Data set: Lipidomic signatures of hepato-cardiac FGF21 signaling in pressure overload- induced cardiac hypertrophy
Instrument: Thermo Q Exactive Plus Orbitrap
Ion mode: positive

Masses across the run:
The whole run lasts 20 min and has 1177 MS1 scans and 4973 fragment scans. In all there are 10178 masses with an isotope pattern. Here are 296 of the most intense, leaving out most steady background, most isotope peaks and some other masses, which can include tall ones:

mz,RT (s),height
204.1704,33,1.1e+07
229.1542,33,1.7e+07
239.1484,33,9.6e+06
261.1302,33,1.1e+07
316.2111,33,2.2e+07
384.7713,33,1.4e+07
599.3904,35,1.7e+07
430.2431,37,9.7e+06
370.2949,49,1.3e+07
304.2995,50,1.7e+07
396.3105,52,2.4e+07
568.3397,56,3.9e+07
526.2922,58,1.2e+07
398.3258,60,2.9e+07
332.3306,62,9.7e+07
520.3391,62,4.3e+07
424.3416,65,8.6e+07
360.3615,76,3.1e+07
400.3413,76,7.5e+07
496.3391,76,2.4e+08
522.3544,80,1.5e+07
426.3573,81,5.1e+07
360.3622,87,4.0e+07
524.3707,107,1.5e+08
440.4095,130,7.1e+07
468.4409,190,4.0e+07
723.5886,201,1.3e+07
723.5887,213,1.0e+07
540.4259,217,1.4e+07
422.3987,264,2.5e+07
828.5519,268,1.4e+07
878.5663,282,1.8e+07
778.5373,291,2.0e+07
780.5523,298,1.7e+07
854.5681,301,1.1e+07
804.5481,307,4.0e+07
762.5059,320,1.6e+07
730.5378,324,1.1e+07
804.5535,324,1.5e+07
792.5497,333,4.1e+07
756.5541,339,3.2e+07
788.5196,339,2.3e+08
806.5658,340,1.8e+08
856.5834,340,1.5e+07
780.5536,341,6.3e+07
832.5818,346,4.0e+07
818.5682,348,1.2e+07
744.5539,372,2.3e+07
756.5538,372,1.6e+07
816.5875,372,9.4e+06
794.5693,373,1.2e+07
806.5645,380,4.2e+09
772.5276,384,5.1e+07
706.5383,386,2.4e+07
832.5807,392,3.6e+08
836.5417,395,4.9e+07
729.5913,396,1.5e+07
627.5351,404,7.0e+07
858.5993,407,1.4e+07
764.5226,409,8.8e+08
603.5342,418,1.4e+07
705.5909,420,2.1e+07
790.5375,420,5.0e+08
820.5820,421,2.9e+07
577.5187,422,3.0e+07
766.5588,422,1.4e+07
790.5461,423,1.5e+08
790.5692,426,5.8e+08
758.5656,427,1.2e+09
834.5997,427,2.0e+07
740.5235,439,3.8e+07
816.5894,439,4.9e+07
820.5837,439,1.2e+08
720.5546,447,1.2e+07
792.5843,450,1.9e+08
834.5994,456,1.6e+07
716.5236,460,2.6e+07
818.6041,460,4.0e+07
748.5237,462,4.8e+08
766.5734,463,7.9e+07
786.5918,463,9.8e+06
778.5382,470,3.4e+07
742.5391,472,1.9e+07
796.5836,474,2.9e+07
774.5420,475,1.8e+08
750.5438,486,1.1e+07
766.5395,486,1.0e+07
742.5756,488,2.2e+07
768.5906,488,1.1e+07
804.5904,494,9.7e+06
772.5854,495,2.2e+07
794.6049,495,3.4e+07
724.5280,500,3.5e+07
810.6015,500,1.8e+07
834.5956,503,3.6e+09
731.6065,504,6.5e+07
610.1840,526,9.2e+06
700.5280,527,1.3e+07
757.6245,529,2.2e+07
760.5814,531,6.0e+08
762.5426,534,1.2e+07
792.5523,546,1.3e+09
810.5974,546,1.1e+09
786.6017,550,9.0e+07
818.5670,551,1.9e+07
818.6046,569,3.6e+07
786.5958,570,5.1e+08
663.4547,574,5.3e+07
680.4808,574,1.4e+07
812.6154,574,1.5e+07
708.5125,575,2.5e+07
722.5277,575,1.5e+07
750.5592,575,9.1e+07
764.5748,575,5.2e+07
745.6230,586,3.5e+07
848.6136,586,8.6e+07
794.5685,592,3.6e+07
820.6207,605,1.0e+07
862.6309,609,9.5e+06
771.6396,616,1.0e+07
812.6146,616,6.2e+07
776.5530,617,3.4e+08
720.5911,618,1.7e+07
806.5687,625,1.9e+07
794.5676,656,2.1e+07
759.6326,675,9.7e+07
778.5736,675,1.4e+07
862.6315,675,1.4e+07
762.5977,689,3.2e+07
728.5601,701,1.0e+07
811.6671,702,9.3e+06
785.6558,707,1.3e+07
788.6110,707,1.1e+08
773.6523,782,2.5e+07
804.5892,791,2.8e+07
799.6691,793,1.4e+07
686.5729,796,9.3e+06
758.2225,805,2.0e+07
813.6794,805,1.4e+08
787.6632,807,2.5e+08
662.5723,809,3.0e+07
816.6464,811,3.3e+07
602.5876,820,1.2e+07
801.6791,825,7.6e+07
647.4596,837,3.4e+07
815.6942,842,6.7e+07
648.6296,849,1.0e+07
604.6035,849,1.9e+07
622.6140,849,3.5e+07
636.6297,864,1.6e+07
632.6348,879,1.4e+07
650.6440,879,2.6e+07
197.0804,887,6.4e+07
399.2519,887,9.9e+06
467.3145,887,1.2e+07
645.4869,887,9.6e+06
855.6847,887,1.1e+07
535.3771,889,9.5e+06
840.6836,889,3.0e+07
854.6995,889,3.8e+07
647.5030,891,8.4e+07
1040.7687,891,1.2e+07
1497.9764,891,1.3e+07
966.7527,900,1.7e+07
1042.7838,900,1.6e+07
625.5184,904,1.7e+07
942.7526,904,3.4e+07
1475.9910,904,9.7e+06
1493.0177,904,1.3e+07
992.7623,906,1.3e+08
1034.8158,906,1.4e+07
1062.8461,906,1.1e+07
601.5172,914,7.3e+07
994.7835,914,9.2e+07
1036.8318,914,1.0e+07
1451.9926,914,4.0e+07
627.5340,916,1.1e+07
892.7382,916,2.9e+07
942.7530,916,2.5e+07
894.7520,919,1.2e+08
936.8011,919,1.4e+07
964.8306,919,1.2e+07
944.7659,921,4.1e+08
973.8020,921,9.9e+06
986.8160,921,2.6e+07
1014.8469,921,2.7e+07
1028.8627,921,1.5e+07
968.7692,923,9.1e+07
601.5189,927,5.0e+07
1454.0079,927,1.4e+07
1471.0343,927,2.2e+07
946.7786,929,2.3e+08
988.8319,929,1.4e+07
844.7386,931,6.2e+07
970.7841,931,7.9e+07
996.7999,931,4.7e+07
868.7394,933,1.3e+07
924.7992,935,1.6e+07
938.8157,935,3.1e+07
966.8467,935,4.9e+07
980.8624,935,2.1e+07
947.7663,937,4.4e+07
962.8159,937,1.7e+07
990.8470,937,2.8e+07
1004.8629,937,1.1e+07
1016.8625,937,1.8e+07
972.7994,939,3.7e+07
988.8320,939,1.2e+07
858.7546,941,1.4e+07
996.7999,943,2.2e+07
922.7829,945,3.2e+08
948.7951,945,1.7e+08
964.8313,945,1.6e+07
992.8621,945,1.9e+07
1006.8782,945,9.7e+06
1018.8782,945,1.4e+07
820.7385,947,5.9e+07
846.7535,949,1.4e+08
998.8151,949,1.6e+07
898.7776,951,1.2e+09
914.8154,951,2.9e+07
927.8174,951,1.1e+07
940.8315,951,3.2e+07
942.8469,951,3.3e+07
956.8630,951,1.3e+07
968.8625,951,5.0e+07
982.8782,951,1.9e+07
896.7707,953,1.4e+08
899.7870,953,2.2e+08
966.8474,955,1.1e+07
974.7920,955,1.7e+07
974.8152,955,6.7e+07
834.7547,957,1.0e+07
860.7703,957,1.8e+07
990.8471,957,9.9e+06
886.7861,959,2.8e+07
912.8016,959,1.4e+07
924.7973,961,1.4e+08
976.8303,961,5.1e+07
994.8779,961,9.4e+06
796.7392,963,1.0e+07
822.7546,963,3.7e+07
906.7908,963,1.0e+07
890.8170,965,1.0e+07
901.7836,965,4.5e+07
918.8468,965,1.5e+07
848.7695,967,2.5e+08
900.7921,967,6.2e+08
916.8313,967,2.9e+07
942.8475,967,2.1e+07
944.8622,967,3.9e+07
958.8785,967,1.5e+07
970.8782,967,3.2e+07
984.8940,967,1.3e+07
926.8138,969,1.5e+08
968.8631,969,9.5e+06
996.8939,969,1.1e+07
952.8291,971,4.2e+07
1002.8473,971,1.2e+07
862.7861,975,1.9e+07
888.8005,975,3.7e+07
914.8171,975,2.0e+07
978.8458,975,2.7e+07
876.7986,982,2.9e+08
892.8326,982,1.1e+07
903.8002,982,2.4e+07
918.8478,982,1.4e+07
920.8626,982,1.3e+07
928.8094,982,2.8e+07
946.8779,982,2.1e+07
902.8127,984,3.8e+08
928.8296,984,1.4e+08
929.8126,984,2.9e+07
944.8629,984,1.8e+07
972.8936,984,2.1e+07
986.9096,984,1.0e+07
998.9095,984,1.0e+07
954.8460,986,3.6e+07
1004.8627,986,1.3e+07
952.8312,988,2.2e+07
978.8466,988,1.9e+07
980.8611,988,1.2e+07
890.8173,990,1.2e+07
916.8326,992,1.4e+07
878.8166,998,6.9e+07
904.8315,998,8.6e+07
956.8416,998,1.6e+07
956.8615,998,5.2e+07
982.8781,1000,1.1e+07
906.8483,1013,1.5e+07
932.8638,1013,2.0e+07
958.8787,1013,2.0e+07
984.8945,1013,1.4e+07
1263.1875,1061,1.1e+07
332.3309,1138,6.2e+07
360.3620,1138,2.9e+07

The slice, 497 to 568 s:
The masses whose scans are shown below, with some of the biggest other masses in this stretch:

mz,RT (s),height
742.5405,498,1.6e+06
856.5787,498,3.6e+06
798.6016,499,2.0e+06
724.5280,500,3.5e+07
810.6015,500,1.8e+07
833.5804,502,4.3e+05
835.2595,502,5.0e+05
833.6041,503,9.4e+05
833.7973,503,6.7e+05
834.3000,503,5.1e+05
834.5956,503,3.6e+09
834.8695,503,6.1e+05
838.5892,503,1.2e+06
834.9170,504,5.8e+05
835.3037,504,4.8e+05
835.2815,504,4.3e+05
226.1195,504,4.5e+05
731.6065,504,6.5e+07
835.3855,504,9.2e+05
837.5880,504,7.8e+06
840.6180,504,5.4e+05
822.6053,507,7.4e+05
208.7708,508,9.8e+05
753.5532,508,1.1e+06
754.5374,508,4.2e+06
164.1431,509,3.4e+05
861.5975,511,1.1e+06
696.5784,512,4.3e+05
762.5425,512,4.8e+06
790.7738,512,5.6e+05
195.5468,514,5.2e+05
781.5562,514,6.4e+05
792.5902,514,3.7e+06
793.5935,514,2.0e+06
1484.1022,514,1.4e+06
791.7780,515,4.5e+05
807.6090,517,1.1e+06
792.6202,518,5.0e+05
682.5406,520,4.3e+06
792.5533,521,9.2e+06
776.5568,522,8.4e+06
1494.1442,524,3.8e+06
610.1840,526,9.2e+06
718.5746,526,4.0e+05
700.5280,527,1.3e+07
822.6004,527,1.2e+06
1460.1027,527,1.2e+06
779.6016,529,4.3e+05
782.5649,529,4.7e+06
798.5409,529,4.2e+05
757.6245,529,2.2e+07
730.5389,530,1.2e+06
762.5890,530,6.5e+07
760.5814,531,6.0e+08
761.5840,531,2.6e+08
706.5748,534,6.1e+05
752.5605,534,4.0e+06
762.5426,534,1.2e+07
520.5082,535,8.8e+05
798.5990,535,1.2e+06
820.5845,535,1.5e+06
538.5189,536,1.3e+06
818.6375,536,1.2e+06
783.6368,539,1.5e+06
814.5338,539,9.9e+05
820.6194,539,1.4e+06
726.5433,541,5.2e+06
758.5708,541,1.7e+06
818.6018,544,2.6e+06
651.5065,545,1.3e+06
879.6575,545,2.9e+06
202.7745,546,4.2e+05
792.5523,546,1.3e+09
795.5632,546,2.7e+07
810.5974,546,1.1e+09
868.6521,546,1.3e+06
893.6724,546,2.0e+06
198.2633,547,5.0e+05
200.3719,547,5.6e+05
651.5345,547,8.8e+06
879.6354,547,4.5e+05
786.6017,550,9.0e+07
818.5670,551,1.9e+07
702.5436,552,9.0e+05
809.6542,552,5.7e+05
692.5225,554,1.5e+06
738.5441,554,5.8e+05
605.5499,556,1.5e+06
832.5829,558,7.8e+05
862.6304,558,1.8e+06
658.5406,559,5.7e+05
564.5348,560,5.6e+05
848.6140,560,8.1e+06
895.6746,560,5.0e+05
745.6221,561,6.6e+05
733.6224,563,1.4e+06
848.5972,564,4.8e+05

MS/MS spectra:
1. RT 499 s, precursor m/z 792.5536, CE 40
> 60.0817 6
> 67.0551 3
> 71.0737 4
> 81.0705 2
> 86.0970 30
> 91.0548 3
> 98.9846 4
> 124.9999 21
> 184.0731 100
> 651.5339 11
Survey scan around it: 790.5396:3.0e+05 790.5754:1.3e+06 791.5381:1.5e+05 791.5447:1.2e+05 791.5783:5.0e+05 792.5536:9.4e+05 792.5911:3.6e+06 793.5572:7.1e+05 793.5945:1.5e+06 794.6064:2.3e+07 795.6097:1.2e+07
Composition C45H79NO8P+; not identified further. Likely class: Glycerophospholipids. This scan alone may not settle the call. The spectrum may be mixed.

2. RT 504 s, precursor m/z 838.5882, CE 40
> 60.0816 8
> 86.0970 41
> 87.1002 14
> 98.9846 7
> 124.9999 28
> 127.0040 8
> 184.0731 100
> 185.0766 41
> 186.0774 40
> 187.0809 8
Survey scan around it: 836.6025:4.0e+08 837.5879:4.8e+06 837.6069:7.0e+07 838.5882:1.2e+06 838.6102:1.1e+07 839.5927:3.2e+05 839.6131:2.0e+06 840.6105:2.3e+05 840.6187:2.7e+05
Small ions: 127.0040 C5H3O4+, 86.0970 C5H12N+, 60.0816 C3H10N+. Formula: undetermined. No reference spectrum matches. The spectrum may be mixed.

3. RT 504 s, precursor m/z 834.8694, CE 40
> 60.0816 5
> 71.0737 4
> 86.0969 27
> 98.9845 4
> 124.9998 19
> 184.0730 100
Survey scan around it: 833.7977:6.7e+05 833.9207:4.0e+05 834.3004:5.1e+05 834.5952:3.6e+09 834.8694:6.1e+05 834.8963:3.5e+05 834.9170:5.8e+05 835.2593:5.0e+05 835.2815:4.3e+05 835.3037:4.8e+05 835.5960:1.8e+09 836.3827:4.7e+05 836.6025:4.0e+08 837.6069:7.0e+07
Small ions: 86.0969 C5H12N+, 60.0816 C3H10N+. Formula: undetermined. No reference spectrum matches. The spectrum may be mixed.

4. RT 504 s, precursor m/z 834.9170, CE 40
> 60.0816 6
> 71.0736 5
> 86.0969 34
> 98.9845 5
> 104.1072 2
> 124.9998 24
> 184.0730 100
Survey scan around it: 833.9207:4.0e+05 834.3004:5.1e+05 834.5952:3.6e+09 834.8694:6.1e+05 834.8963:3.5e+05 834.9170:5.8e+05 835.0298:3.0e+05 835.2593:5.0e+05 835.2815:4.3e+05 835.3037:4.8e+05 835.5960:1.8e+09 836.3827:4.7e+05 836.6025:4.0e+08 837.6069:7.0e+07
Small ions: 86.0969 C5H12N+, 60.0816 C3H10N+. Formula: undetermined. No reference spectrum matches. The spectrum may be mixed.

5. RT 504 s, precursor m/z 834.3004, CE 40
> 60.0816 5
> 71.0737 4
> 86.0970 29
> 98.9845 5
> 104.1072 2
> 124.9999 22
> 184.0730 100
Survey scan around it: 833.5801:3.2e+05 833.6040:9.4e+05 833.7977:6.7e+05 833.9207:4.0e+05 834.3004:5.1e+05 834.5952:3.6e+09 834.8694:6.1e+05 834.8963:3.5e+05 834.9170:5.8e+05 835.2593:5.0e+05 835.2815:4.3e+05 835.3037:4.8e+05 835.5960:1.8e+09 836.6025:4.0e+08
Small ions: 86.0970 C5H12N+, 60.0816 C3H10N+. Formula: undetermined. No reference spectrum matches. The spectrum may be mixed.

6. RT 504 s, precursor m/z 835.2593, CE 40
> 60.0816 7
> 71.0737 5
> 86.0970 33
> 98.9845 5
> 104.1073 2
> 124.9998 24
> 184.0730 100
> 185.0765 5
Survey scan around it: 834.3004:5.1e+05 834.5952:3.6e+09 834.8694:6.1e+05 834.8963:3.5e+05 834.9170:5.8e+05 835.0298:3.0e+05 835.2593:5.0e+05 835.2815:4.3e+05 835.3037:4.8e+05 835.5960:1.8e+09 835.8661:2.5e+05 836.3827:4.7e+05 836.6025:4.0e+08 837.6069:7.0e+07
Small ions: 86.0970 C5H12N+, 60.0816 C3H10N+. Formula: undetermined. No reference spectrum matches. The spectrum may be mixed.

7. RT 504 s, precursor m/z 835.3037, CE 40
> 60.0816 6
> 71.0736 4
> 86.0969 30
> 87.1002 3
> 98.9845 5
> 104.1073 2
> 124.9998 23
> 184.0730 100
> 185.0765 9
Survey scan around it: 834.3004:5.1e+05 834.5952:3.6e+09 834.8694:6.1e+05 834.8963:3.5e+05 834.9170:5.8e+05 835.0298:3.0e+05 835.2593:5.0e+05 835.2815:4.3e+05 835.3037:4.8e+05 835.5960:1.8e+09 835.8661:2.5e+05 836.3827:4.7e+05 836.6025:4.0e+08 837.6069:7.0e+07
Small ions: 86.0969 C5H12N+, 60.0816 C3H10N+. Formula: undetermined. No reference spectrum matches. The spectrum may be mixed.

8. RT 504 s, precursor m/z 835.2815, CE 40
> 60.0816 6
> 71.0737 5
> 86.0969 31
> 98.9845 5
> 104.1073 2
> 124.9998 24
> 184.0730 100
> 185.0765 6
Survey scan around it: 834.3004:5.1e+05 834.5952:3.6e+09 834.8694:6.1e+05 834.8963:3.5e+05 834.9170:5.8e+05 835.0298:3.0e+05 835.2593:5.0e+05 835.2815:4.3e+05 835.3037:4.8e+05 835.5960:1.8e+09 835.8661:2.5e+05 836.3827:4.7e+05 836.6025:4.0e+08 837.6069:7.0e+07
Small ions: 86.0969 C5H12N+, 60.0816 C3H10N+. Formula: undetermined. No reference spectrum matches. The spectrum may be mixed.

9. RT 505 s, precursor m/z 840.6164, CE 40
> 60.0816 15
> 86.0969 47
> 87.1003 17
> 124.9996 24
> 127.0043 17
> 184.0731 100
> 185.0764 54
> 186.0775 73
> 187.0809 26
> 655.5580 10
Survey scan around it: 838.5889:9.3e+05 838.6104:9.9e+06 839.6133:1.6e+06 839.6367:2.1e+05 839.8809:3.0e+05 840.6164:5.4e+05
Small ions: 86.0969 C5H12N+, 60.0816 C3H10N+. Formula: undetermined. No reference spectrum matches.

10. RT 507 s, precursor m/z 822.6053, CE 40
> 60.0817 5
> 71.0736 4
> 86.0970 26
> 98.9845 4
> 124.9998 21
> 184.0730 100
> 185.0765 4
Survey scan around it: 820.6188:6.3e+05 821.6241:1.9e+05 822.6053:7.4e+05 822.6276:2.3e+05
Small ions: 86.0970 C5H12N+, 60.0817 C3H10N+. Formula: undetermined. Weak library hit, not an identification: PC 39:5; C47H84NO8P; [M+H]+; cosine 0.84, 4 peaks.

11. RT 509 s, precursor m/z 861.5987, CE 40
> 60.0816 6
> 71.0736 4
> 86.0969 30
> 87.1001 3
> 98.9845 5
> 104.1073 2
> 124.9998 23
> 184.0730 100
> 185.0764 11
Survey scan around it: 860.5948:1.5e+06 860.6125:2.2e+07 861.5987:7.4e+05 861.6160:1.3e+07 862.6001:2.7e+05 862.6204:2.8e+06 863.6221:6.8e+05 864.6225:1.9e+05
Small ions: 86.0969 C5H12N+, 60.0816 C3H10N+. Formula: undetermined. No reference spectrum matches. The spectrum may be mixed.

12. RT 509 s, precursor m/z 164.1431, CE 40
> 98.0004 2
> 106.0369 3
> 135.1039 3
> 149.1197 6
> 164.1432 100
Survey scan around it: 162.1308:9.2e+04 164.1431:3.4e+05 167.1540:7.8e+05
Ion C11H18N+, likely [M+H]+ of C11H17N; structure open.

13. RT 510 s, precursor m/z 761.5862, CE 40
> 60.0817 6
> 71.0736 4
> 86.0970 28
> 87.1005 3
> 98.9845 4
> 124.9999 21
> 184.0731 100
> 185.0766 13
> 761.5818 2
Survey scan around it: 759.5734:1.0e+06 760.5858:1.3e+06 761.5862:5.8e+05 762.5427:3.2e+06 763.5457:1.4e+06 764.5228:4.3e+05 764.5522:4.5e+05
Small ions: 86.0970 C5H12N+, 60.0817 C3H10N+. Formula: undetermined. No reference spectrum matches.

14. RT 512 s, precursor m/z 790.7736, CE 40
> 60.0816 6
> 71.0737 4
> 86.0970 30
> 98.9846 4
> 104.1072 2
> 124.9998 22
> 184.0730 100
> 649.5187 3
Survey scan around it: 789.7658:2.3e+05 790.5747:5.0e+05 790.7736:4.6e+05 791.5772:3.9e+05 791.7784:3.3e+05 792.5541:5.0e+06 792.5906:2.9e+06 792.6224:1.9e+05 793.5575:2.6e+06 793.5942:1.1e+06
Small ions: 86.0970 C5H12N+, 60.0816 C3H10N+. Formula: undetermined. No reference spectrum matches. The spectrum may be mixed.

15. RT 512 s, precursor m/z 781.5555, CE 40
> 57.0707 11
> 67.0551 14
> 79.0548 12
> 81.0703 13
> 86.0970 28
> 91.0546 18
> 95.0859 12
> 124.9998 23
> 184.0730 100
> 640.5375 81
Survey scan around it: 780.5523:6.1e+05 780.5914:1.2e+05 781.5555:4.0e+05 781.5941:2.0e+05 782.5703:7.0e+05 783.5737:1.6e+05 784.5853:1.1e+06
Losses from the precursor: C2H8NO4P to 640.5375. Composition C44H79NO8P+; not identified further. Likely class: Glycerophospholipids. What was isolated is the M+1 isotope of that ion.

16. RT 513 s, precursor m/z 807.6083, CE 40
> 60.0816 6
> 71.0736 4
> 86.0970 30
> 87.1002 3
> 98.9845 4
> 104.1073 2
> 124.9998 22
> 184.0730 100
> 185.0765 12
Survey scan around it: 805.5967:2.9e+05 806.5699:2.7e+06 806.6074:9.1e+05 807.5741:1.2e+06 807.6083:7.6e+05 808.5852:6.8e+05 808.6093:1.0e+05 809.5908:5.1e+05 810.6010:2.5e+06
Best ion formula, uncertain: C47H85NO7P+. The spectrum may be mixed.

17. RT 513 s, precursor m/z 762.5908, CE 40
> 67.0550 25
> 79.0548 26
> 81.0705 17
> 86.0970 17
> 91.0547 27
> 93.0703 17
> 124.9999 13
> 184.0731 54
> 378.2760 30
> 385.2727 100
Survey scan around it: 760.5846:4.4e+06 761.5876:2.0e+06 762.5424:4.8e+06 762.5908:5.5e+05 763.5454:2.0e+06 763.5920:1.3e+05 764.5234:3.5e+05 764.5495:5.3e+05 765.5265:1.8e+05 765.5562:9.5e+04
Small ions: 93.0703 C7H9+, 91.0547 C7H7+, 86.0970 C5H12N+, 79.0548 C6H7+, 67.0550 C5H7+. Possible markers: 91.0547 (benzyl or tropylium). Formula: undetermined. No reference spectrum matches. The spectrum may be mixed.

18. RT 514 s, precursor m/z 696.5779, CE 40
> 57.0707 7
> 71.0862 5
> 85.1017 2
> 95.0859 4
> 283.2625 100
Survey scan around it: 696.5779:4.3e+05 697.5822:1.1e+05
Candidate ion formulas, none certain: C41H78NO7+ 0.69. The first would be C41H77NO7 as [M+H]+. Under C41H78NO7+: fragments: 283.2625 C18H35O2+, 71.0862 C5H11+, 57.0707 C4H9+. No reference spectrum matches.

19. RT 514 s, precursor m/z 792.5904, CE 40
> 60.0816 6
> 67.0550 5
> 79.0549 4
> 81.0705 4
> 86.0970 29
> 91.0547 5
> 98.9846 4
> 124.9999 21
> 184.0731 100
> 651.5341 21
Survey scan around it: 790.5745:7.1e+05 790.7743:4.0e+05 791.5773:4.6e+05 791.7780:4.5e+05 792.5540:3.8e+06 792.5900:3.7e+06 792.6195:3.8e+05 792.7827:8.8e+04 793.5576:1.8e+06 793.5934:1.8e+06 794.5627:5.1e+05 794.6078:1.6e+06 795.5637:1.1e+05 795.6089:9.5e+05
Fragments: 184.0731 C5H15NO4P+, 86.0970 C5H12N+. Likely the lipid PC O-38:6 (C46H82NO7P, [M+H]+). The spectrum may be mixed.

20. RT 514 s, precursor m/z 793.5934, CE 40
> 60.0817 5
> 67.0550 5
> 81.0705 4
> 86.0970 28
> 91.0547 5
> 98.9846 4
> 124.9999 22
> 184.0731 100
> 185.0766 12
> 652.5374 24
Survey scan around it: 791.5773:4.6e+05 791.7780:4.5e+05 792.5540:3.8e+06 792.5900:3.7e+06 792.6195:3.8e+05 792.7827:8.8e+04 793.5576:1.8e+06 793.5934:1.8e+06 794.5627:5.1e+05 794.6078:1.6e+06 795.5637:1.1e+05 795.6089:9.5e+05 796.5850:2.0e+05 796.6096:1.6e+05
Likely the lipid PC O-38:6 (C46H82NO7P, [M+H]+). What was isolated is the M+1 isotope of that ion.

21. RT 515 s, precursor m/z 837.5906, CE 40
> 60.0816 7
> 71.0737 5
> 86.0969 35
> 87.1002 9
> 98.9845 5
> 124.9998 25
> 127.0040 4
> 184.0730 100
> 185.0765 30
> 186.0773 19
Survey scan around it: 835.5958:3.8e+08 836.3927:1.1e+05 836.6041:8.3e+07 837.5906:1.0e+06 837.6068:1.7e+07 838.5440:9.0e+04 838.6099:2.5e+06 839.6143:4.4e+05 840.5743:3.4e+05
Small ions: 86.0969 C5H12N+, 60.0816 C3H10N+. Formula: undetermined. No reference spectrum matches. The spectrum may be mixed.

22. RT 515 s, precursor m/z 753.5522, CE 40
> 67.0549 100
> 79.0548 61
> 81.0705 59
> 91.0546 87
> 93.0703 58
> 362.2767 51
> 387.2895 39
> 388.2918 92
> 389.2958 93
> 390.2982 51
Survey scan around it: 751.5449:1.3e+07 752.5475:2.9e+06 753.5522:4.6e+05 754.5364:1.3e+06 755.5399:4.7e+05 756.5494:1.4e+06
Small ions: 93.0703 C7H9+, 91.0546 C7H7+, 81.0705 C6H9+, 79.0548 C6H7+, 67.0549 C5H7+. Possible markers: 91.0546 (benzyl or tropylium). Candidate ion formulas, none certain: C42H78N2O7P+ 0.13. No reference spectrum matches.

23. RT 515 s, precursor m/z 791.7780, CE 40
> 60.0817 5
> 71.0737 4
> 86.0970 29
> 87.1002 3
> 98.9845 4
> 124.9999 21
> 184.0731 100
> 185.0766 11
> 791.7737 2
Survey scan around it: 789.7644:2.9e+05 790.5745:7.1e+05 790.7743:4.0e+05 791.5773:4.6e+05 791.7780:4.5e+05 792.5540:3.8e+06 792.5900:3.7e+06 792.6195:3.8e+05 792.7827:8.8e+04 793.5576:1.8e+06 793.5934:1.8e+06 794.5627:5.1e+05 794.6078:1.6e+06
Small ions: 86.0970 C5H12N+, 60.0817 C3H10N+. Formula: undetermined. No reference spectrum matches. The spectrum may be mixed.

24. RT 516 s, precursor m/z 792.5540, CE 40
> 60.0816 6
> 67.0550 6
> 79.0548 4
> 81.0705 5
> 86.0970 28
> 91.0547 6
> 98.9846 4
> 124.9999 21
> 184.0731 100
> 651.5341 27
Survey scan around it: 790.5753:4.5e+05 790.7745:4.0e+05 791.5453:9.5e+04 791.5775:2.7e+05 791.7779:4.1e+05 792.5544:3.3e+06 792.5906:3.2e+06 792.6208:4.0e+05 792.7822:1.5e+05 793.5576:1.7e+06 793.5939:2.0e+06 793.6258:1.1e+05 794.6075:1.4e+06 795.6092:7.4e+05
Peaks explained: 184.0731 C5H15NO4P+, 86.0970 C5H12N+. Best ion formula, uncertain: C45H79NO8P+. Likely class: Glycerophospholipids. The spectrum may be mixed.

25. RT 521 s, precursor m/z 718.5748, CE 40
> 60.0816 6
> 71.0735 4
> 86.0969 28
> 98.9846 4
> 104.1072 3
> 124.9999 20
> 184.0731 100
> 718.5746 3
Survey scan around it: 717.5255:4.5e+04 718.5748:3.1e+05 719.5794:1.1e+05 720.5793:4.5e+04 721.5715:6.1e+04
[M+H]+ of PC O-32:1, C40H80NO7P (rule-based lipid annotation).

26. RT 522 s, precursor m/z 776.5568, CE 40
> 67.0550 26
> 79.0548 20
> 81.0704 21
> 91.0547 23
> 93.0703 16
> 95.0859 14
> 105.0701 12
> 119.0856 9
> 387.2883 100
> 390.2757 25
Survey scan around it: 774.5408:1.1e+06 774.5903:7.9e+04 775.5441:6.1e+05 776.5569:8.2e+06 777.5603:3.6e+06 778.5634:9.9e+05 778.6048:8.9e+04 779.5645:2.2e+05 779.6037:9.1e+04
Fragments: 387.2883 C25H39O3+, 67.0550 C5H7+. Composition C45H79NO7P+; not identified further. Likely class: Glycerophospholipids.

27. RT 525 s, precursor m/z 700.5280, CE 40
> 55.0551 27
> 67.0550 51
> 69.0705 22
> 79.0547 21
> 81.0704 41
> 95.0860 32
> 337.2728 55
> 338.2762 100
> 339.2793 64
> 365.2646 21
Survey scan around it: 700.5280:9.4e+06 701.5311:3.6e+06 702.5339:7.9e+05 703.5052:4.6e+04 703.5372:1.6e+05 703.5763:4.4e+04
Peaks explained: 337.2728 C21H37O3+, 67.0550 C5H7+. Composition C39H75NO7P+; not identified further. Likely class: Glycerophospholipids.

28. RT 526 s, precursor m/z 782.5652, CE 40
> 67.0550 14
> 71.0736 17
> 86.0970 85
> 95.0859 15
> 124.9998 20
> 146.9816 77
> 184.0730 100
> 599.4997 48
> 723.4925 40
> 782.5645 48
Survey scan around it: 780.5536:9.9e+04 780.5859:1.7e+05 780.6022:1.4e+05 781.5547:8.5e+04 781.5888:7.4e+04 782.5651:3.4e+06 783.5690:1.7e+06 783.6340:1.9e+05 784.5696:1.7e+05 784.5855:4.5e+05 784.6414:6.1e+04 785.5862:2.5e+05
Fragment formulas: 723.4925 C39H73NaO8P+, 146.9816 C2H5NaO4P+, 95.0859 C7H11+, 86.0970 C5H12N+, 67.0550 C5H7+. Best ion formula, uncertain: C42H82NNaO8P+. Likely class: Glycerophospholipids.

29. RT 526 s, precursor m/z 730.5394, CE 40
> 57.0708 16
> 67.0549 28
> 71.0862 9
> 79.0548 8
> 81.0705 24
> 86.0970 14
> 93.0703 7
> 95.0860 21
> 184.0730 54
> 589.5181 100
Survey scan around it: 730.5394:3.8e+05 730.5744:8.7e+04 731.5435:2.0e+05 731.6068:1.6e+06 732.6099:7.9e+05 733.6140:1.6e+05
Assigned product ions: 589.5181 C38H69O4+, 184.0730 C5H15NO4P+. Composition C40H77NO8P+; not identified further. Likely class: Glycerophospholipids.

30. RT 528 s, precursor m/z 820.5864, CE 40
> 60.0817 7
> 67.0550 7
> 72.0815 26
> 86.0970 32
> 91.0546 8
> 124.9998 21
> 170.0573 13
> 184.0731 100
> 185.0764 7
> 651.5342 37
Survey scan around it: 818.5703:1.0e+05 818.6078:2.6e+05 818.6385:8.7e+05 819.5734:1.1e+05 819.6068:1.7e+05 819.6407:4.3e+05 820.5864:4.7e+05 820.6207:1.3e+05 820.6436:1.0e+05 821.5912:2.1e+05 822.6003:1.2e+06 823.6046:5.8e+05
Assigned product ions: 184.0731 C5H15NO4P+, 86.0970 C5H12N+. Composition C47H83NO8P+; not identified further. Likely class: Glycerophospholipids.

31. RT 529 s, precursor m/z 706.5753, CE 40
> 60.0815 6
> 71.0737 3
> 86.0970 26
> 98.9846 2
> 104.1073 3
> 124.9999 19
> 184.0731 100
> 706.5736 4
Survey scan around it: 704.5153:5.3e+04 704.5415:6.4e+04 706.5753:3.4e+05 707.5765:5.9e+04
Fragment formulas: 184.0731 C5H15NO4P+, 86.0970 C5H12N+. Level 3: PC O-31:0 | C39H80NO7P | [M+H]+.

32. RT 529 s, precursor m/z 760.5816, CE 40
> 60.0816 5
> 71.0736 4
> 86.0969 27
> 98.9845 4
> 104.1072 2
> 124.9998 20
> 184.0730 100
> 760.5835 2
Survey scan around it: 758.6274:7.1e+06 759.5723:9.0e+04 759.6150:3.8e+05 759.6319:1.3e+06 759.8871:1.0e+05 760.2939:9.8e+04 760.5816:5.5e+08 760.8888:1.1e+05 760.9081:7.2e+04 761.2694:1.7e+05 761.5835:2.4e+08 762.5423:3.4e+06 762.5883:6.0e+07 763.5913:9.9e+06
Peaks explained: 184.0730 C5H15NO4P+, 86.0969 C5H12N+. Lipid: PC 34:1 (C42H82NO8P, [M+H]+).

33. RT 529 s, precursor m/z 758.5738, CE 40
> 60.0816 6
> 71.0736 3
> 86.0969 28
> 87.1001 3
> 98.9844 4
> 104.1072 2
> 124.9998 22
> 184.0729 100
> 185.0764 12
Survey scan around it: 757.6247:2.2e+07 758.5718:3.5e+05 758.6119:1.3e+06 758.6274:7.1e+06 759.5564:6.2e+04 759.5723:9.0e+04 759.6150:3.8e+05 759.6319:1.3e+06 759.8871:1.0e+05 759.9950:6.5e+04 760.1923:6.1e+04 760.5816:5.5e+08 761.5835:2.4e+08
Peaks explained: 184.0729 C5H15NO4P+, 124.9998 C2H6O4P+, 86.0969 C5H12N+. [M+H]+ of PC 34:2, C42H80NO8P.

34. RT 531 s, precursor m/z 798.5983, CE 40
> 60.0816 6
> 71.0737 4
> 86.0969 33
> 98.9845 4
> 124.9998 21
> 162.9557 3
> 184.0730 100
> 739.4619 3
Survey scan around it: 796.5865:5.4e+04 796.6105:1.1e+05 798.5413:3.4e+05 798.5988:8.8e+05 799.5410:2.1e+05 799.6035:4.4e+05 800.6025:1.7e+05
Peaks explained: 184.0730 C5H15NO4P+, 124.9998 C2H6O4P+, 86.0969 C5H12N+, 60.0816 C3H10N+. Composition C45H85NO8P+; not identified further. Likely class: Glycerophospholipids.

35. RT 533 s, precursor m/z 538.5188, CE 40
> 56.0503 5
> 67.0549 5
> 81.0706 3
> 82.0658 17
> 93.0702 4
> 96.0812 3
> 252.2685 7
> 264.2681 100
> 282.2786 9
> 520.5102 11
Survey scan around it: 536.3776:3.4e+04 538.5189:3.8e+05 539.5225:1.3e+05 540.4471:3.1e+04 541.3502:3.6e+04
Assigned product ions: 520.5102 C34H66NO2+, 282.2786 C18H36NO+, 264.2681 C18H34N+, 82.0658 C5H8N+. Level 3: Cer 18:1;O2/16:0 | C34H67NO3 | [M+H]+.

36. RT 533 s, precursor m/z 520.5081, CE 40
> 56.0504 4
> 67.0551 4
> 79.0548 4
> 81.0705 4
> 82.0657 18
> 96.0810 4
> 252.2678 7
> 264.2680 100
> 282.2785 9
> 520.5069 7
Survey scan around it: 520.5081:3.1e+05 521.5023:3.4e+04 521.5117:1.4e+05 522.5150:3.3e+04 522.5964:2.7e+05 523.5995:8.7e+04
Appears at about the same time as scan 35, and together they fit one molecule, C34H67NO3, as [M+H]+ there and [M+H-H2O]+ here. Peaks explained: 282.2785 C18H36NO+, 264.2680 C18H34N+, 82.0657 C5H8N+, 67.0551 C5H7+. Lipid: Cer 18:1;O2/16:0 (C34H67NO3, [M+H-H2O]+).

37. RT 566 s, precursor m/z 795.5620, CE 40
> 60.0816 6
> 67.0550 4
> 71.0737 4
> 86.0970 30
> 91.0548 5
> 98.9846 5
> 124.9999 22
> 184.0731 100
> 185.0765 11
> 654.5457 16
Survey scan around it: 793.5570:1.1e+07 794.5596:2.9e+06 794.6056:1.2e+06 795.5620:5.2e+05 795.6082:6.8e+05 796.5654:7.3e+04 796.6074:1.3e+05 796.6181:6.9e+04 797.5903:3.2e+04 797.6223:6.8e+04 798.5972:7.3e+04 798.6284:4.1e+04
Small ions: 86.0970 C5H12N+, 60.0816 C3H10N+. Formula: undetermined. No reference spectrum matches. The spectrum may be mixed.

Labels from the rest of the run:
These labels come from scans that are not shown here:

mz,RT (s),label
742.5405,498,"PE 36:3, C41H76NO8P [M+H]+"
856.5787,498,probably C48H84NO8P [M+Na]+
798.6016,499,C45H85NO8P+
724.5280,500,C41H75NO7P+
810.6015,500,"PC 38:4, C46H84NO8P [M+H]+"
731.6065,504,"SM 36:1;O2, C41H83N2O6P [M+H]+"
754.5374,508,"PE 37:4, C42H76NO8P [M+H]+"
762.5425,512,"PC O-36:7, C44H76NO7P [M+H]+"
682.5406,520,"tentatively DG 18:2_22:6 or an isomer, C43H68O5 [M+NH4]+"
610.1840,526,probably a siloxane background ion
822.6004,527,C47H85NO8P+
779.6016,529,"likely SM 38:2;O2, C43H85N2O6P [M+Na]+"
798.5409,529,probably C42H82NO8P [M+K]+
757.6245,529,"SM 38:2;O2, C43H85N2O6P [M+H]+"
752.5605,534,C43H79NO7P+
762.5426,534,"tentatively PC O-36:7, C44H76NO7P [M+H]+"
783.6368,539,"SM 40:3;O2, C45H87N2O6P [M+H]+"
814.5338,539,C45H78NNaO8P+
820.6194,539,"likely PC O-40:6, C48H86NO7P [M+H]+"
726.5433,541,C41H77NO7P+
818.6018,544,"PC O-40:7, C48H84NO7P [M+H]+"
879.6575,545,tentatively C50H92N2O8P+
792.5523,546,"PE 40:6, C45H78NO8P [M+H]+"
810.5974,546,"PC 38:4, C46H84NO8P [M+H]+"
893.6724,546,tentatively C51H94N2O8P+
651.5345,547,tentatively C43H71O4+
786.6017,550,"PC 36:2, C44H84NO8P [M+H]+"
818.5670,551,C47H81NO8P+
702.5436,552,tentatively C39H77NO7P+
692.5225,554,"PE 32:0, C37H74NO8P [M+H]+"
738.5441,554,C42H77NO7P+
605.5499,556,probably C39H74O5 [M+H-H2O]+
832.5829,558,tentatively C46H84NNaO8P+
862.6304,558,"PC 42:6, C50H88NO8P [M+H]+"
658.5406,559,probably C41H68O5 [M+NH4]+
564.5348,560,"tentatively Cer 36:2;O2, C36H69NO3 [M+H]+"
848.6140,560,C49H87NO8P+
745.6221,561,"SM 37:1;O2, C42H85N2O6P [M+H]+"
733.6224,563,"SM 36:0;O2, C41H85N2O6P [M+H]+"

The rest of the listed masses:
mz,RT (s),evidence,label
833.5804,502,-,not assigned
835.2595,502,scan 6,not assigned
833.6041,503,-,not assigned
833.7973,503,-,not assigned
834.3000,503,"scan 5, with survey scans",probably an isotope peak of 833.7973
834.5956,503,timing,probably [M+H]+ of the molecule that gives 856.5787 (C48H84NO8P)
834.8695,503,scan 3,not assigned
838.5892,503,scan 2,not assigned
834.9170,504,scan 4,not assigned
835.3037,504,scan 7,not assigned
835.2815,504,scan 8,not assigned
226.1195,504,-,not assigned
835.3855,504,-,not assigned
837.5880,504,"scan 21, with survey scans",probably an isotope peak of 834.5956
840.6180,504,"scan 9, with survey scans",probably an isotope peak of 834.5956
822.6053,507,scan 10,not assigned
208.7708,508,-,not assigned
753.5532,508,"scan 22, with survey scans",probably an isotope peak of 750.5426
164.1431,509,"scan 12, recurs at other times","probably C11H17N [M+H]+ (perhaps background, or a peak's tail)"
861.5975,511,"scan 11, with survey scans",probably an isotope peak of 860.5950
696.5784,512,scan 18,not assigned
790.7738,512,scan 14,not assigned
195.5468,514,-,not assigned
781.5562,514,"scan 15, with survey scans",probably an isotope peak of 780.5528
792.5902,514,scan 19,"likely PC O-38:6, C46H82NO7P [M+H]+ (the spectrum may be mixed)"
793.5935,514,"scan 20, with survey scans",probably an isotope peak of 792.5902
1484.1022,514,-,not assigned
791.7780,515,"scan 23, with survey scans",probably an isotope peak of 790.7738
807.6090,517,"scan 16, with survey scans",probably an isotope peak of 806.6059
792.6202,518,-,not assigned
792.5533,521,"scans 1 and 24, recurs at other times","probably C45H79NO8P+ (the spectrum may be mixed) (perhaps background, or a peak's tail)"
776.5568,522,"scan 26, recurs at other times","C45H79NO7P+ (perhaps background, or a peak's tail)"
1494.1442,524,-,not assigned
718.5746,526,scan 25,"PC O-32:1, C40H80NO7P [M+H]+"
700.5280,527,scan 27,C39H75NO7P+
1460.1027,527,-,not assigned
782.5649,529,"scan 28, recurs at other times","tentatively C42H82NNaO8P+ (perhaps background, or a peak's tail)"
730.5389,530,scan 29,C40H77NO8P+
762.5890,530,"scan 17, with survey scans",probably an isotope peak of 760.5814
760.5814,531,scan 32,"PC 34:1, C42H82NO8P [M+H]+"
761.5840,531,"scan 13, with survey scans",probably an isotope peak of 760.5814
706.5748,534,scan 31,"PC O-31:0, C39H80NO7P [M+H]+"
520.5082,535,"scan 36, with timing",probably [M+H-H2O]+ of the molecule that gives 538.5189 (Cer 18:1;O2/16:0)
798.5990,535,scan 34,C45H85NO8P+
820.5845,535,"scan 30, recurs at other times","C47H83NO8P+ (perhaps background, or a peak's tail)"
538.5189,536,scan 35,"Cer 18:1;O2/16:0, C34H67NO3 [M+H]+"
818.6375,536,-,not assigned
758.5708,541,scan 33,"PC 34:2, C42H80NO8P [M+H]+"
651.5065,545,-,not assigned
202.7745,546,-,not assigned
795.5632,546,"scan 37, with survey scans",probably an isotope peak of 792.5523
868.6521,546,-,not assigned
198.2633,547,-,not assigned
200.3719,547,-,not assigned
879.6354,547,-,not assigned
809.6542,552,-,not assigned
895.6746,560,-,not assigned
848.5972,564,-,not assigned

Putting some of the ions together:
- At 498 s, 2 masses probably come from one molecule, C48H84NO8P: 856.5787 [M+Na]+ and 834.5956 [M+H]+.
- At 536 s, 2 masses probably come from one molecule, Cer 18:1;O2/16:0 (C34H67NO3): 538.5189 [M+H]+ and 520.5082 [M+H-H2O]+.